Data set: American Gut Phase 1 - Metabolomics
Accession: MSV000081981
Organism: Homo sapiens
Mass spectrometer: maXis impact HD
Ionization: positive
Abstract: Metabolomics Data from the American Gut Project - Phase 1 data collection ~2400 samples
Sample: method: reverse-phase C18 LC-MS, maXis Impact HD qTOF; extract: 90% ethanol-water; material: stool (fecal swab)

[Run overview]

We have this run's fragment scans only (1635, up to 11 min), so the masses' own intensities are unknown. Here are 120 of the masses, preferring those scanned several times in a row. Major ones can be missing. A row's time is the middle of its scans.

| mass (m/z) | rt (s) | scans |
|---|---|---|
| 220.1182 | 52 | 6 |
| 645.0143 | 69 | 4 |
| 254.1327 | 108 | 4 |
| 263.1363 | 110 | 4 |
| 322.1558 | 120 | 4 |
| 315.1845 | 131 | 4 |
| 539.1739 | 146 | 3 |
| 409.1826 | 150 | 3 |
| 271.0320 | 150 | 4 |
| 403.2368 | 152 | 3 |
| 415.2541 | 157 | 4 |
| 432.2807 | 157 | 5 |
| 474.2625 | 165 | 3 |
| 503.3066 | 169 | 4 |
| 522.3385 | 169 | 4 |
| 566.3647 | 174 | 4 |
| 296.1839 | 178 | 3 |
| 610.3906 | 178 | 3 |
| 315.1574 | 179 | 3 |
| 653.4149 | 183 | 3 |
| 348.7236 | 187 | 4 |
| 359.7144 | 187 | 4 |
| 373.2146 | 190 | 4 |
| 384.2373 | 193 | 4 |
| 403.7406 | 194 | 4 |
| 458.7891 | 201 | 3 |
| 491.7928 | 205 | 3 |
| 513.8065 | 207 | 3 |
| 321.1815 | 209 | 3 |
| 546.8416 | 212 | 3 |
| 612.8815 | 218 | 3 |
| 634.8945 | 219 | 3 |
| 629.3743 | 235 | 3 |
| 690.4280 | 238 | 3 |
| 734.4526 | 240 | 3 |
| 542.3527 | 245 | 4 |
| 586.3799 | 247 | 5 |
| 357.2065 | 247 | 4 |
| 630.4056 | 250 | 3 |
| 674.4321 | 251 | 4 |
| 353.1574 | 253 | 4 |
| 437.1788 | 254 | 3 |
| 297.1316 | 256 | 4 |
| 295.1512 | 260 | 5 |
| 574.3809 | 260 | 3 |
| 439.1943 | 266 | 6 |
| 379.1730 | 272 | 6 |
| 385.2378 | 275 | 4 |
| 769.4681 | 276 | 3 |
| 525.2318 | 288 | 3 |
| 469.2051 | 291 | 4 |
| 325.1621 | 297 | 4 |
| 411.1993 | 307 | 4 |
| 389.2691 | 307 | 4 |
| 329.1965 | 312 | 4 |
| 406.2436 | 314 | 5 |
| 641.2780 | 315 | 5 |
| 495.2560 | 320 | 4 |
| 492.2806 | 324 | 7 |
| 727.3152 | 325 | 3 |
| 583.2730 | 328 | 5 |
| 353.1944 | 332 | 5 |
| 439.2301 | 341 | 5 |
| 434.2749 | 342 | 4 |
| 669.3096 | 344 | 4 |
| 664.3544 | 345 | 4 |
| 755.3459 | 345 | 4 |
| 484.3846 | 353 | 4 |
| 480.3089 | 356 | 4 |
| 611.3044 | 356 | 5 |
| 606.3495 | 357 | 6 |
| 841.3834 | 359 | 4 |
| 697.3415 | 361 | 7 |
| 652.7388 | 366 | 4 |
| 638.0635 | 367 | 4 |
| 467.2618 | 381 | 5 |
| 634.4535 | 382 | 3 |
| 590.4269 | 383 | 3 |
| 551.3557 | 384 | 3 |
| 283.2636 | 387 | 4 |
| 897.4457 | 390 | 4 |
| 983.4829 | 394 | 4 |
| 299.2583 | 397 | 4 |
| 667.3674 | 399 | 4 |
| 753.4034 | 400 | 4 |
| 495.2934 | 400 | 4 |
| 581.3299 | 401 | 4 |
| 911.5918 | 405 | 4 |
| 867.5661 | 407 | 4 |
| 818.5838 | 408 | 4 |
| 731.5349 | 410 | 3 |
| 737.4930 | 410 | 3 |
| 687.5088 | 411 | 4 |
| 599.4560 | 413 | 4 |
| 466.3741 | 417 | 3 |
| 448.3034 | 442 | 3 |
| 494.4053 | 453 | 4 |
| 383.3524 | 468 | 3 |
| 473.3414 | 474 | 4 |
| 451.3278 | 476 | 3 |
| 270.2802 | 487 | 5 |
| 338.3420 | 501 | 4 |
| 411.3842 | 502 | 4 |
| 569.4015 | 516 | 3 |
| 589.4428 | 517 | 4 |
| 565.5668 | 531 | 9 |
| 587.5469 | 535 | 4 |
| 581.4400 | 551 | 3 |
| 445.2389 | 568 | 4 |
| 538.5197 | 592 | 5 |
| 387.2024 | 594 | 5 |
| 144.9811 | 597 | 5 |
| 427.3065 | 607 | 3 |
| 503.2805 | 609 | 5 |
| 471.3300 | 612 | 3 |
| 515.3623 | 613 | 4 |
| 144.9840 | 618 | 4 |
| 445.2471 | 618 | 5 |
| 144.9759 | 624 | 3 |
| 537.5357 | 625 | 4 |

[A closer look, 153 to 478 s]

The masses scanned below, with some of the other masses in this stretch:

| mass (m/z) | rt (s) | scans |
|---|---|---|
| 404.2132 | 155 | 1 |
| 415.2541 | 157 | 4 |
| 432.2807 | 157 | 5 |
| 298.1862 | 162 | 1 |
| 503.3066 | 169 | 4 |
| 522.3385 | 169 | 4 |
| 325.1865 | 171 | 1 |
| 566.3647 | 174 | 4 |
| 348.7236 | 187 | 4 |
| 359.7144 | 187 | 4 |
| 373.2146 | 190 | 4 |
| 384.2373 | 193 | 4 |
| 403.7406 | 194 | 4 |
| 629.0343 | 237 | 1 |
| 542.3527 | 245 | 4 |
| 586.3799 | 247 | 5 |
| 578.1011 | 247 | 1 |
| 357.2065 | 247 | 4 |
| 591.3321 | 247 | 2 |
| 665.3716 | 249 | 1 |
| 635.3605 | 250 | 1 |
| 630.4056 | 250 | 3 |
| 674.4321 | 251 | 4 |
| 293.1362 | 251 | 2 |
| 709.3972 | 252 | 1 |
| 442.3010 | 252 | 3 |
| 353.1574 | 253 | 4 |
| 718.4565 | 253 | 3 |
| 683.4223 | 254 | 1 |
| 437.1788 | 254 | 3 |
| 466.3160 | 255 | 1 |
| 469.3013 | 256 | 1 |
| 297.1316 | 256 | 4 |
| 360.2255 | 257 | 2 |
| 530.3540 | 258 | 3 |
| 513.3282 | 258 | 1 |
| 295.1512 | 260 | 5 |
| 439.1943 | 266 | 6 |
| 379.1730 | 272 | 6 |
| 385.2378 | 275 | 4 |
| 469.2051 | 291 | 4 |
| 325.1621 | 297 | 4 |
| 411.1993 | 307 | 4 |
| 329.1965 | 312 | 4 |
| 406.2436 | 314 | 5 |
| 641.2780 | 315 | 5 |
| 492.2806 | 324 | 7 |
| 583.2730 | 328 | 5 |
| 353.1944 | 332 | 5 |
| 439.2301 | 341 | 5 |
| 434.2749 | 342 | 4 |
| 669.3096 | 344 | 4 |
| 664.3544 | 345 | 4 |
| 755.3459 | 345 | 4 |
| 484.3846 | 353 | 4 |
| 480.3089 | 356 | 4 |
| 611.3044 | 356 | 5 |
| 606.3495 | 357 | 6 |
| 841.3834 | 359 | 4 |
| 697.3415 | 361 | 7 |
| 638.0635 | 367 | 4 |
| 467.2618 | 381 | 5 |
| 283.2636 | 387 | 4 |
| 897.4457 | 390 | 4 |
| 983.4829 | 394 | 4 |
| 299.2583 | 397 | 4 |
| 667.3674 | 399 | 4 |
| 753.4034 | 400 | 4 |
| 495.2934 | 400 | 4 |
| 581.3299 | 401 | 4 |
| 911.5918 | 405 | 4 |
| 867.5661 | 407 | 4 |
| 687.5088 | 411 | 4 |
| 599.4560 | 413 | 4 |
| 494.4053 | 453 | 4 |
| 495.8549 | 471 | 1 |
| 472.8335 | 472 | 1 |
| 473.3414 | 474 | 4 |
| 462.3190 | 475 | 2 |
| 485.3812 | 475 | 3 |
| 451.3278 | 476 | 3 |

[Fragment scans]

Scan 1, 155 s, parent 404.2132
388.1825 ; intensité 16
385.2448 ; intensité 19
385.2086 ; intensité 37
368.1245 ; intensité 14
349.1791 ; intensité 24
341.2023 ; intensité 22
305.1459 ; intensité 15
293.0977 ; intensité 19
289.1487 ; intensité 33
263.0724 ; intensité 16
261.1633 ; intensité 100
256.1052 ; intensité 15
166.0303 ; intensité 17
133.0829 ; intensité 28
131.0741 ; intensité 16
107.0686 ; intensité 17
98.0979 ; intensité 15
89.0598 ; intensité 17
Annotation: Low-mass fragments fit 89.0598 C4H9O2+.

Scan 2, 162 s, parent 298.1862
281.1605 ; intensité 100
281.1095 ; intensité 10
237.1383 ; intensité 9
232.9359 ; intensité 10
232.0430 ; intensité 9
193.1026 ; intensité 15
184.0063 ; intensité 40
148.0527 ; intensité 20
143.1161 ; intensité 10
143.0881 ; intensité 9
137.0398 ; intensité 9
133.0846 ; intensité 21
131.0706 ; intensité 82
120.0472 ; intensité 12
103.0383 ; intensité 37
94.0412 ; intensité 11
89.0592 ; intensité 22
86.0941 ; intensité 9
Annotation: Low-mass fragments fit 89.0592 C4H9O2+.

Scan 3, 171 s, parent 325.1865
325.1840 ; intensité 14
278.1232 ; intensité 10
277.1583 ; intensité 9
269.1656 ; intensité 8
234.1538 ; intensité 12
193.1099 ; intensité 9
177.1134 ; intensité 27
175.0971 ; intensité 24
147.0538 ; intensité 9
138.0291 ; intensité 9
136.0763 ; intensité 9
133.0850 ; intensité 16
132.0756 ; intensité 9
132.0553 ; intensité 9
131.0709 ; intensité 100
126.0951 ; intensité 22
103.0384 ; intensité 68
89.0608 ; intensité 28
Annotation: Ion formula probably C14H29O8+. This scan alone may not settle the call. (p = 0.57).
Possible structures for C14H28O8 [M+H]+ (probability): 0.16 COC(=O)CCOCCOCCOCCOCCOCCO; 0.11 formylmethyl hexaethylene glycol, O=CCOCCOCCOCCOCCOCCOCCO; 0.09 CCOC(=O)COCCOCCOCCOCCOCCO; 0.64 something else
Peak assignments: m/z 325.1840 C14H29O8+ precursor; m/z 175.0971 C8H15O4+; m/z 131.0709 C6H11O3+; m/z 103.0384 C4H7O3+

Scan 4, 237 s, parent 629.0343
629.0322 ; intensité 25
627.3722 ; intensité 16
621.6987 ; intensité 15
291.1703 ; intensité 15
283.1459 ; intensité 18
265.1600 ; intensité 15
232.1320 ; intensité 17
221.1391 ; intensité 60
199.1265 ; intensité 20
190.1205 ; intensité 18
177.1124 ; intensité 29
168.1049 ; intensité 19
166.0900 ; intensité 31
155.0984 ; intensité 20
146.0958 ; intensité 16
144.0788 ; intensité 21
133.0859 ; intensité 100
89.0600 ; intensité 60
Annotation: Low-mass fragments fit 146.0958 C10H12N+, 89.0600 C4H9O2+.

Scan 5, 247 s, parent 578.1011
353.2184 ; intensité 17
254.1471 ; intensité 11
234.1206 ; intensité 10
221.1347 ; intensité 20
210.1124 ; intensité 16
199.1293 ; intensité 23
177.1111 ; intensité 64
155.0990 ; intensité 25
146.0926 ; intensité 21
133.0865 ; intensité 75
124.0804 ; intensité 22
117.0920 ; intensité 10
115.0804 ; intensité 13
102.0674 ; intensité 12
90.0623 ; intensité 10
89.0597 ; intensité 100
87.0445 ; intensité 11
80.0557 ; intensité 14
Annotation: Low-mass fragments fit 89.0597 C4H9O2+, 87.0445 C4H7O2+.

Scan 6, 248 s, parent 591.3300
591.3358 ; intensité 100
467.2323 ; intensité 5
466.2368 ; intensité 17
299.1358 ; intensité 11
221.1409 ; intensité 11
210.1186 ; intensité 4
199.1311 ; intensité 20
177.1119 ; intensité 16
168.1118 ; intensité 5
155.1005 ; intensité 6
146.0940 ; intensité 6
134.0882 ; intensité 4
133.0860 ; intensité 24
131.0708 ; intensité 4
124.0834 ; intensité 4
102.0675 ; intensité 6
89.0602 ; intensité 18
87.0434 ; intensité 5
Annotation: Low-mass fragments fit 131.0708 C6H11O3+, 89.0602 C4H9O2+, 87.0434 C4H7O2+.

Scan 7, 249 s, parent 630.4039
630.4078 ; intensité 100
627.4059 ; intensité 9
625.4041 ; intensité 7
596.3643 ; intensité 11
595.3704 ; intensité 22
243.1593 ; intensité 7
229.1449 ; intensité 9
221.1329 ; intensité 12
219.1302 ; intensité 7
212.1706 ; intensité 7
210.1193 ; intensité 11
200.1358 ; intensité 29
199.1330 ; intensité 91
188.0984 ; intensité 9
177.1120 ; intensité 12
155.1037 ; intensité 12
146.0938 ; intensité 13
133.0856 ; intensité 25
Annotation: Ion C29H60NO13+, likely [M+NH4]+ of C29H56O13; structure open. This scan alone may not settle the call. (p = 0.78).
Peak assignments: m/z 630.4078 C29H60NO13+ precursor; m/z 596.3643 C28H54NO12+; m/z 595.3704 C29H55O12+ (loss of H2O + NH3); m/z 243.1593 C13H23O4+; m/z 221.1329 C17H17+; m/z 199.1330 C11H19O3+

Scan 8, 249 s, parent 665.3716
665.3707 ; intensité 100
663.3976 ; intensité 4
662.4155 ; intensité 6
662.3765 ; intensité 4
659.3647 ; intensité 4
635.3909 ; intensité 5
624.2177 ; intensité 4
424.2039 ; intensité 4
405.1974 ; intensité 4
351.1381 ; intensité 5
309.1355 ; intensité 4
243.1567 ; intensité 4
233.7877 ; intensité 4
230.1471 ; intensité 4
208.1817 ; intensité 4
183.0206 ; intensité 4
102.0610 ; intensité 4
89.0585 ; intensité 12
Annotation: Composition C30H58NaO14+; not identified further. Another ion of the same compound would help confirm this.

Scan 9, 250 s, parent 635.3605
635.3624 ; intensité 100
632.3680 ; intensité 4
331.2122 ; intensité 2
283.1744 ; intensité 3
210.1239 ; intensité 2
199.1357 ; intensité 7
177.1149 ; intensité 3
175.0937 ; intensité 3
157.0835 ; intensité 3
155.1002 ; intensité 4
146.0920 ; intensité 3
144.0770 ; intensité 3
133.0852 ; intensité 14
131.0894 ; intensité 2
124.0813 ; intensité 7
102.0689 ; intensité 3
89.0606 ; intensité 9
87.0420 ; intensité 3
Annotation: Comes out with scan 7, and together they fit one molecule, C29H56O13, as [M+NH4]+ there and [M+Na]+ here. So this ion is probably C29H56NaO13+.

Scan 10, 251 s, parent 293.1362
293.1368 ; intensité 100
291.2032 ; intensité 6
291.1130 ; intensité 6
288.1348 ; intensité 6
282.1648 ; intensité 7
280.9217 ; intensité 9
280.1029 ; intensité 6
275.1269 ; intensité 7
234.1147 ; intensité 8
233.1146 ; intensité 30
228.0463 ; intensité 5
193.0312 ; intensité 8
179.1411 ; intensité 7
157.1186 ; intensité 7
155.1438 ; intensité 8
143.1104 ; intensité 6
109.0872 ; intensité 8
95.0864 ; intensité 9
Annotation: Ion formula probably C14H22NaO5+. This scan alone may not settle the call.

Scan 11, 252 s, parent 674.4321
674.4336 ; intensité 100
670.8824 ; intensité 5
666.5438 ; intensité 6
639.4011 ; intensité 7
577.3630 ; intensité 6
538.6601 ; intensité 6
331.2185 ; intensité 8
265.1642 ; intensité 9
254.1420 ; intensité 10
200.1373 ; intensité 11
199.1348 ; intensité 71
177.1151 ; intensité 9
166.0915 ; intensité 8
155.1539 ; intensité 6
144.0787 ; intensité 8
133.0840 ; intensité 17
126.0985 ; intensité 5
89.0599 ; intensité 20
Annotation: Ion formula probably C31H64NO14+. This scan alone may not settle the call. (p = 0.77).
Peak assignments: m/z 674.4336 C31H64NO14+ precursor; m/z 265.1642 C12H25O6+; m/z 199.1348 C14H17N+•; m/z 89.0599 C4H9O2+

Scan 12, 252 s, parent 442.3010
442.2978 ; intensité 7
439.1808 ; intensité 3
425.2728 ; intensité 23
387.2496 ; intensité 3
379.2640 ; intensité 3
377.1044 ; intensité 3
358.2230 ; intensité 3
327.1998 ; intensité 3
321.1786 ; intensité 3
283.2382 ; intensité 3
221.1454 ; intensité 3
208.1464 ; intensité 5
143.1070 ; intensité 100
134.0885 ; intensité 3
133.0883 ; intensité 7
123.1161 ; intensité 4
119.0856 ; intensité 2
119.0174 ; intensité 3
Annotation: [M+NH4]+ of C20H40O9; best candidate, uncertain: CCCCCC(=O)OCCOCCOCCOCCOCCOCCOCCO. (p = 0.70). Class: Fatty Acyls.
Possible structures for C20H40O9 [M+NH4]+ (probability): 0.70 CCCCCC(=O)OCCOCCOCCOCCOCCOCCOCCO; 0.30 something else
Peak assignments: m/z 442.2978 C20H44NO9+ precursor; m/z 425.2728 C20H41O9+ (loss of NH3); m/z 143.1070 C8H15O2+; m/z 123.1161 C9H15+

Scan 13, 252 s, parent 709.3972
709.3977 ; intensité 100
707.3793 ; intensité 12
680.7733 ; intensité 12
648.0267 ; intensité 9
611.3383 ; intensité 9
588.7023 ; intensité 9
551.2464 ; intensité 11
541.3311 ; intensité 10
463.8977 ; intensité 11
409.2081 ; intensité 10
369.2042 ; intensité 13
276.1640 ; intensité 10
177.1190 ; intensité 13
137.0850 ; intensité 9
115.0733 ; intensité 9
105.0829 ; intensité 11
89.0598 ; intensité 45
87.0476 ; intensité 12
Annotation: Ion formula probably C32H62NaO15+. Another ion of the same compound would help confirm this.

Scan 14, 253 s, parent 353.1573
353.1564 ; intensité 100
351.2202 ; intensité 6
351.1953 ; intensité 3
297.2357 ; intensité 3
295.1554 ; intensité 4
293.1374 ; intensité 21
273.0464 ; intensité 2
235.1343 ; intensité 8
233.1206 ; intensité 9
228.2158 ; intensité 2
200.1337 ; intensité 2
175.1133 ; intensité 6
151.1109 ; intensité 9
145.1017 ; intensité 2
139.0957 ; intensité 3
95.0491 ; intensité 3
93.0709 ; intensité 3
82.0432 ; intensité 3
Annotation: Ion formula probably C16H26NaO7+.

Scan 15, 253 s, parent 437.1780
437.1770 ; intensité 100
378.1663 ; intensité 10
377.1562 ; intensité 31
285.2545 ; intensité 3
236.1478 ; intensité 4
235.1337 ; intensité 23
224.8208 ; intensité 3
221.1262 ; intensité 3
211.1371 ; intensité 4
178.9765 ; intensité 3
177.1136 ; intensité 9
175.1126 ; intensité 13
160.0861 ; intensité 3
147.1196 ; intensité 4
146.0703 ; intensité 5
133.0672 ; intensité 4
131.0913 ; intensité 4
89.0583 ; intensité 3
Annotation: Ion formula probably C20H30NaO9+. (p = 0.88).
Peak assignments: m/z 437.1770 C20H30NaO9+ precursor; m/z 377.1562 C18H26NaO7+ (loss of C2H4O2); m/z 235.1337 C14H19O3+

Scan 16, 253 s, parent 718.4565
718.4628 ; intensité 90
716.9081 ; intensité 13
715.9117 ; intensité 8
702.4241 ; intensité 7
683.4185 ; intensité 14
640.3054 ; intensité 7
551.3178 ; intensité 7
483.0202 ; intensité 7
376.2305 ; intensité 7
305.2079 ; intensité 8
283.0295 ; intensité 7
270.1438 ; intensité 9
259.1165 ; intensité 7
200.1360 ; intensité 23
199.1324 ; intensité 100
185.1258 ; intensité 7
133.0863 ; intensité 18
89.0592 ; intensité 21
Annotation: Neutral losses: H2O + NH3 to 683.4185. Low-mass fragments fit 89.0592 C4H9O2+.

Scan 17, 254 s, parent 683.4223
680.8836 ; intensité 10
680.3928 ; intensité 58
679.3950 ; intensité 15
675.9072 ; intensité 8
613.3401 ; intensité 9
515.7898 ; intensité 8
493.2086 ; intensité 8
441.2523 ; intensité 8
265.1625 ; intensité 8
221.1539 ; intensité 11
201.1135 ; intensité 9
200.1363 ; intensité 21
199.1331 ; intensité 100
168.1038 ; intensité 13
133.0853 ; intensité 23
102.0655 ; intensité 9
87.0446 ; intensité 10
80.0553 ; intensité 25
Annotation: Ion formula probably C33H63O14+. (p = 0.58).
Peak assignments: m/z 613.3401 C28H53O14+ (loss of C5H10); m/z 265.1625 C12H25O6+; m/z 221.1539 C14H21O2+; m/z 199.1331 C11H19O3+; m/z 87.0446 C4H7O2+

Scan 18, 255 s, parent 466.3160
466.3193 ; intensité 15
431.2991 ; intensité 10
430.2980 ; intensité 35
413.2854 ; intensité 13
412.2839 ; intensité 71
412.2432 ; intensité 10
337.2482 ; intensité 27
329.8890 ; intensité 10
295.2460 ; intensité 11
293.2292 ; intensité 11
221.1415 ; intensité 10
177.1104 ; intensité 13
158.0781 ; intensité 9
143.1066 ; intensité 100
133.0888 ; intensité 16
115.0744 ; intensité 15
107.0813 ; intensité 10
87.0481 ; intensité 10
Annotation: Composition C26H44NO6+; not identified further. (p = 0.97). Class: Steroids and steroid derivatives.
Possible structures for C26H43NO6 [M+H]+ (probability): 0.05 CC(CCC(=O)NCC(=O)O)C1CCC2C3(O)CCC4CC(O)CCC4(C)C3CC(O)C12C; 0.03 glycohyocholic acid, CC(CCC(=O)NCC(=O)O)C1CCC2C3C(O)C(O)C4CC(O)CCC4(C)C3CCC12C; 0.03 CC(CCC(=O)NCC(=O)O)C1CCC2C3CC(O)C4C(O)CCCC4(C)C3CC(O)C12C; 0.03 glycocholic acid, CC(CCC(=O)NCC(=O)O)C1CCC2C3C(O)CC4CC(O)CCC4(C)C3CC(O)C12C; 0.86 something else
Peak assignments: m/z 466.3193 C26H44NO6+ precursor; m/z 412.2839 C26H38NO3+ (loss of 3 H2O); m/z 143.1066 C8H15O2+; m/z 115.0744 C6H11O2+

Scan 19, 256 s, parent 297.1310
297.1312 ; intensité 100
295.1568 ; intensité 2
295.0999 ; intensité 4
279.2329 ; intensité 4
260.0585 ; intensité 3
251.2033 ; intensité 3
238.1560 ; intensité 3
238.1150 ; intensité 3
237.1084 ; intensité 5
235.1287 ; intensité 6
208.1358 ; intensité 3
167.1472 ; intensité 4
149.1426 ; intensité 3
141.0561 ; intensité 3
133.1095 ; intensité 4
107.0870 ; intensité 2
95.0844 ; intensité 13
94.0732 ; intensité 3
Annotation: Composition C13H22NaO6+; not identified further. This scan alone may not settle the call.

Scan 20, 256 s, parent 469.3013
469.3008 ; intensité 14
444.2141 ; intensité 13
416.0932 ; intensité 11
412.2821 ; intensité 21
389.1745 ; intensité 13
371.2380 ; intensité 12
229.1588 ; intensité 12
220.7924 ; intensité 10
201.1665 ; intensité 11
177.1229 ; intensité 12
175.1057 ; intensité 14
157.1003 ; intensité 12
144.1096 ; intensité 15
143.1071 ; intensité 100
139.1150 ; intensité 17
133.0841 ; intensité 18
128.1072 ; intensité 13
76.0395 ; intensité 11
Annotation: Composition C22H45O10+; not identified further. This scan alone may not settle the call. Much of the strong signal is not assigned to this ion.

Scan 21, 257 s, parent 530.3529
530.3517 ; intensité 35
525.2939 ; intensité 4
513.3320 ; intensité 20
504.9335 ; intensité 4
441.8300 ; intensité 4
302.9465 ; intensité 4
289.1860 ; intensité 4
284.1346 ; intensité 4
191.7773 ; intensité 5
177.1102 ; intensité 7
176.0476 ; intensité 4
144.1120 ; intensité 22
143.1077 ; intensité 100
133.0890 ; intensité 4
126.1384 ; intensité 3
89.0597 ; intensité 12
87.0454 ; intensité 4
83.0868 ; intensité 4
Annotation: Composition C24H52NO11+; not identified further. This scan alone may not settle the call.

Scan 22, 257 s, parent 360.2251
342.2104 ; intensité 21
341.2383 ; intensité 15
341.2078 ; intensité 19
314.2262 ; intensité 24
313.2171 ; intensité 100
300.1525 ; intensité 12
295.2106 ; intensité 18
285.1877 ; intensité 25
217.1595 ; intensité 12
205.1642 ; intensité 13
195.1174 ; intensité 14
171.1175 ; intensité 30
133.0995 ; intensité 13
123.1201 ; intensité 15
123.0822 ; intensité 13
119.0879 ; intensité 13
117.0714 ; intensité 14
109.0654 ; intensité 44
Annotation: Low-mass fragments fit 109.0654 C7H9O+.

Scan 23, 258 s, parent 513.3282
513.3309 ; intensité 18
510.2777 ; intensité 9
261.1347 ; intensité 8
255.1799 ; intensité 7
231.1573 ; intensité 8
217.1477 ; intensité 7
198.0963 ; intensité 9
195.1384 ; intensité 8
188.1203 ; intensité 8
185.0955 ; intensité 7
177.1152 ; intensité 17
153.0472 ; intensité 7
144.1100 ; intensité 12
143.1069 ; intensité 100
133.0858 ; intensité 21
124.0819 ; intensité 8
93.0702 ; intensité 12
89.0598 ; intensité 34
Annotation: Ion formula probably C24H49O11+. This scan alone may not settle the call. (p = 0.80).
Peak assignments: m/z 513.3309 C24H49O11+ precursor; m/z 231.1573 C12H23O4+; m/z 195.1384 C12H19O2+; m/z 185.0955 C13H13O+; m/z 143.1069 C8H15O2+; m/z 93.0702 C7H9+; m/z 89.0598 C4H9O2+

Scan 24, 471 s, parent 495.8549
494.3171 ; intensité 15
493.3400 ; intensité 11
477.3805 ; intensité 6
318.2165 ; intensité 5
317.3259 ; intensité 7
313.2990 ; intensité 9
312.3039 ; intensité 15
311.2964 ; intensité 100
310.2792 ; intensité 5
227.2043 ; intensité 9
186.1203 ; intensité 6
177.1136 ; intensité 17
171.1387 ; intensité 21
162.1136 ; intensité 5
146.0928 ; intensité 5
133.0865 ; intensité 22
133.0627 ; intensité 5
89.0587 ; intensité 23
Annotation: Low-mass fragments fit 171.1387 C10H19O2+, 89.0587 C4H9O2+.

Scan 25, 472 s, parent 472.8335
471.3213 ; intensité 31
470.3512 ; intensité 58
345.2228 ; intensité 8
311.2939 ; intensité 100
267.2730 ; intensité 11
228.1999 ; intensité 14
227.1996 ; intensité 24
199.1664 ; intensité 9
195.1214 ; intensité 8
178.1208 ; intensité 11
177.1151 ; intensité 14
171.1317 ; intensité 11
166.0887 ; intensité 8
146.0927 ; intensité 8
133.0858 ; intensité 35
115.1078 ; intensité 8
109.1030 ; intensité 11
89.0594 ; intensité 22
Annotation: Low-mass fragments fit 89.0594 C4H9O2+.

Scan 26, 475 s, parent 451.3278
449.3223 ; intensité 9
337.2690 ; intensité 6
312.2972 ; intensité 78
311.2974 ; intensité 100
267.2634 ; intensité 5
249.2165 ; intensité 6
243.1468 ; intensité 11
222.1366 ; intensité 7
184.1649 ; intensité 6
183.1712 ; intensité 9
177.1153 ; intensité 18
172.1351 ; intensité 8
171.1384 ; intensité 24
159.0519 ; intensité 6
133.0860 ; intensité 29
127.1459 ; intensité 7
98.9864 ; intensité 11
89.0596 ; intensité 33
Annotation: Low-mass fragments fit 171.1384 C10H19O2+, 89.0596 C4H9O2+.

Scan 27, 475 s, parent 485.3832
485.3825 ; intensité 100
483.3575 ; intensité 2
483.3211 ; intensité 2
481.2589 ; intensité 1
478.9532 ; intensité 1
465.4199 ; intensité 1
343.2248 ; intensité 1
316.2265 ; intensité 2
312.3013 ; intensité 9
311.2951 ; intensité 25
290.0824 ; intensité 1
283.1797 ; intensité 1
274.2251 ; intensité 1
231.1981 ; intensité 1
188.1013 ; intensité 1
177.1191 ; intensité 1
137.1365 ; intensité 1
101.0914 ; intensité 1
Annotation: Ion formula probably C28H53O6+. (p = 0.60).
Possible structures for C28H52O6 [M+H]+ (probability): 0.09 C=C(C)C(=O)OCCOCCOCCOC(=O)CCCCCCCCCCCCCCCCC; 0.04 CCC1OC(CC2C(CC)OC(OC3C(CC)OC(O)C(C)C3C)C(O)C2C)C(C)C(C)C1C; 0.87 something else
Peak assignments: m/z 485.3825 C28H53O6+ precursor; m/z 311.2951 C20H39O2+

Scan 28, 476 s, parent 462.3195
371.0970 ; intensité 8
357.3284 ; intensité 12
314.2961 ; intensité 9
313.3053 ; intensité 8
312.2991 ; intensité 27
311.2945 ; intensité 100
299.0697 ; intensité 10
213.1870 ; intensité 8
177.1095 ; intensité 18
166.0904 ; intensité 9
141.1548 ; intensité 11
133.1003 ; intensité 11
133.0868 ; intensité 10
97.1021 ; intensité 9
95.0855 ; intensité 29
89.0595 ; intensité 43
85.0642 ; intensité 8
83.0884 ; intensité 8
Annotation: Ion formula probably C27H44NO5+. (p = 0.58).
Peak assignments: m/z 311.2945 C20H39O2+; m/z 95.0855 C7H11+; m/z 85.0642 C5H9O+

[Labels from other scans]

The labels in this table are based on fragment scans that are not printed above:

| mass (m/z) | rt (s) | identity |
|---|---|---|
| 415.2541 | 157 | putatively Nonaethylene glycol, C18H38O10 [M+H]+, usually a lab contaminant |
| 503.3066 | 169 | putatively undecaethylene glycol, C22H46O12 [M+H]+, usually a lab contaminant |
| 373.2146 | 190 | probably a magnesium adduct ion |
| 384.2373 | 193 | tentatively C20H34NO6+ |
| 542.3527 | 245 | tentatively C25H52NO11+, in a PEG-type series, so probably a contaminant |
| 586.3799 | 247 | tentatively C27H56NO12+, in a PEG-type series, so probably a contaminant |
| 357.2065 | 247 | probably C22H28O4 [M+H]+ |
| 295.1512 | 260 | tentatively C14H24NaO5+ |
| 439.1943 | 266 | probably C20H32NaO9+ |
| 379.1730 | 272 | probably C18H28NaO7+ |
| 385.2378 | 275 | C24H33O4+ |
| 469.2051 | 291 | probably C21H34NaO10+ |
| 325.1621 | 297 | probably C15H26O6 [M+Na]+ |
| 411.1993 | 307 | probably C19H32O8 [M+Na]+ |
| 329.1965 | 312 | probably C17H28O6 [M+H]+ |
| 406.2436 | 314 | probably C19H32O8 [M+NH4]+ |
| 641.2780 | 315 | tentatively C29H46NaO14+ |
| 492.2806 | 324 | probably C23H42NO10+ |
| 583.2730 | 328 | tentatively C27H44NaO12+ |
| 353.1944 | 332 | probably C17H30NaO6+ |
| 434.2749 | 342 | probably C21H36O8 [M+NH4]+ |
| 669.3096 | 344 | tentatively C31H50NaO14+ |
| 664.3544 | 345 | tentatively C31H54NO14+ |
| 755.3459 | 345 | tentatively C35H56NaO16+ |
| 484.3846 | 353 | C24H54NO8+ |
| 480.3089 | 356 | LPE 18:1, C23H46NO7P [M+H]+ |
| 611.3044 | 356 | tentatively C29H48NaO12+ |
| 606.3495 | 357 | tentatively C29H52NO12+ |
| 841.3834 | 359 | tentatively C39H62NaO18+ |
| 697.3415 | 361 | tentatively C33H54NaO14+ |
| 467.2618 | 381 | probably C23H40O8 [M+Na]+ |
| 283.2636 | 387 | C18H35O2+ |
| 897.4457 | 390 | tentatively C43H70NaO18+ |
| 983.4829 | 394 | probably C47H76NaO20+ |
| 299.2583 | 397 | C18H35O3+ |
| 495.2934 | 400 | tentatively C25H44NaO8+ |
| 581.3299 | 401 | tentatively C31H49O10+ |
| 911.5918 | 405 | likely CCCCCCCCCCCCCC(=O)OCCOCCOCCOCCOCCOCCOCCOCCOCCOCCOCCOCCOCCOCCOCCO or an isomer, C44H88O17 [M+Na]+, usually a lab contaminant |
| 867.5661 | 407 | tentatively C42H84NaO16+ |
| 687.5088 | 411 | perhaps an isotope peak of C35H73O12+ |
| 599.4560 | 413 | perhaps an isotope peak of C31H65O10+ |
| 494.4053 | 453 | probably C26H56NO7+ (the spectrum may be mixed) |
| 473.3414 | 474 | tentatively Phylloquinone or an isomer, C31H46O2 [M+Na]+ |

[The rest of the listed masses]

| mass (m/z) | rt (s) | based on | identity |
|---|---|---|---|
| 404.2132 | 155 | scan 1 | not assigned |
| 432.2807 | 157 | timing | probably [M+NH4]+ of the molecule that gives 415.2541 (putatively Nonaethylene glycol), usually a lab contaminant |
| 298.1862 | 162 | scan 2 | not assigned |
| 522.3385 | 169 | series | probably a PEG-type polymer or detergent, in a series with steps of C2H4O |
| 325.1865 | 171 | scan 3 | tentatively C14H29O8+ |
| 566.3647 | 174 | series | probably a PEG-type polymer or detergent, in a series with steps of C2H4O |
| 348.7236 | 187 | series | probably a PEG-type polymer or detergent, in a series with steps of C2H4O |
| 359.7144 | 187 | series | probably a PEG-type polymer or detergent, in a series with steps of C2H4O |
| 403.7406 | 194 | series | probably a PEG-type polymer or detergent, in a series with steps of C2H4O |
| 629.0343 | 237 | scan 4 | not assigned |
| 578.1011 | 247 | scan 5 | not assigned |
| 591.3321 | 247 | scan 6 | not assigned |
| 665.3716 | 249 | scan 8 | probably C30H58NaO14+ |
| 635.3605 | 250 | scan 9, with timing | probably [M+Na]+ of the molecule that gives 630.4056 (C29H56O13), in a PEG-type series, so probably a contaminant |
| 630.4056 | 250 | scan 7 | probably C29H56O13 [M+NH4]+, in a PEG-type series, so probably a contaminant |
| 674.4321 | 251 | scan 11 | tentatively C31H64NO14+, in a PEG-type series, so probably a contaminant |
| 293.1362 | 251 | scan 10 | tentatively C14H22NaO5+ |
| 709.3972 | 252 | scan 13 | tentatively C32H62NaO15+ |
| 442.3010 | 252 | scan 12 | tentatively CCCCCC(=O)OCCOCCOCCOCCOCCOCCOCCO, C20H40O9 [M+NH4]+, usually a lab contaminant |
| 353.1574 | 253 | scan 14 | tentatively C16H26NaO7+ |
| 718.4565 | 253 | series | probably a PEG-type polymer or detergent, in a series with steps of C2H4O |
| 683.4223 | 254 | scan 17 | tentatively C33H63O14+ |
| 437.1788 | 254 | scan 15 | tentatively C20H30NaO9+ |
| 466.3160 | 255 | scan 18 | C26H44NO6+ |
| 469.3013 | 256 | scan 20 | probably C22H45O10+ (the spectrum may be mixed) |
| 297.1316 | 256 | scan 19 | probably C13H22NaO6+ |
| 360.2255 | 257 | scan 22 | not assigned |
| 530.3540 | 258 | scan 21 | probably C24H52NO11+ |
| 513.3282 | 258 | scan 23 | tentatively C24H49O11+ |
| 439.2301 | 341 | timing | probably [M+Na]+ of the molecule that gives 434.2749 (C21H36O8) |
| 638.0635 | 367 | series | probably a PEG-type polymer or detergent, in a series with steps of C2H4O |
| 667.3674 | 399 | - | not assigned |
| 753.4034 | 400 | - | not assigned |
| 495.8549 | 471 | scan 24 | not assigned |
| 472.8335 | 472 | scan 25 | not assigned |
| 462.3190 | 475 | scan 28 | tentatively C27H44NO5+ |
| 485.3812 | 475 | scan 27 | tentatively C28H53O6+ |
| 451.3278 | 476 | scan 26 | not assigned |

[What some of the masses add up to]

- At 157 s, 2 masses probably come from one molecule, putatively Nonaethylene glycol (C18H38O10), usually a lab contaminant: 415.2541 [M+H]+ and 432.2807 [M+NH4]+.
- At 250 s, 2 masses probably come from one molecule, C29H56O13, in a PEG-type series, so probably a contaminant: 630.4056 [M+NH4]+ and 635.3605 [M+Na]+.
- At 342 s, 2 masses probably come from one molecule, C21H36O8: 434.2749 [M+NH4]+ and 439.2301 [M+Na]+.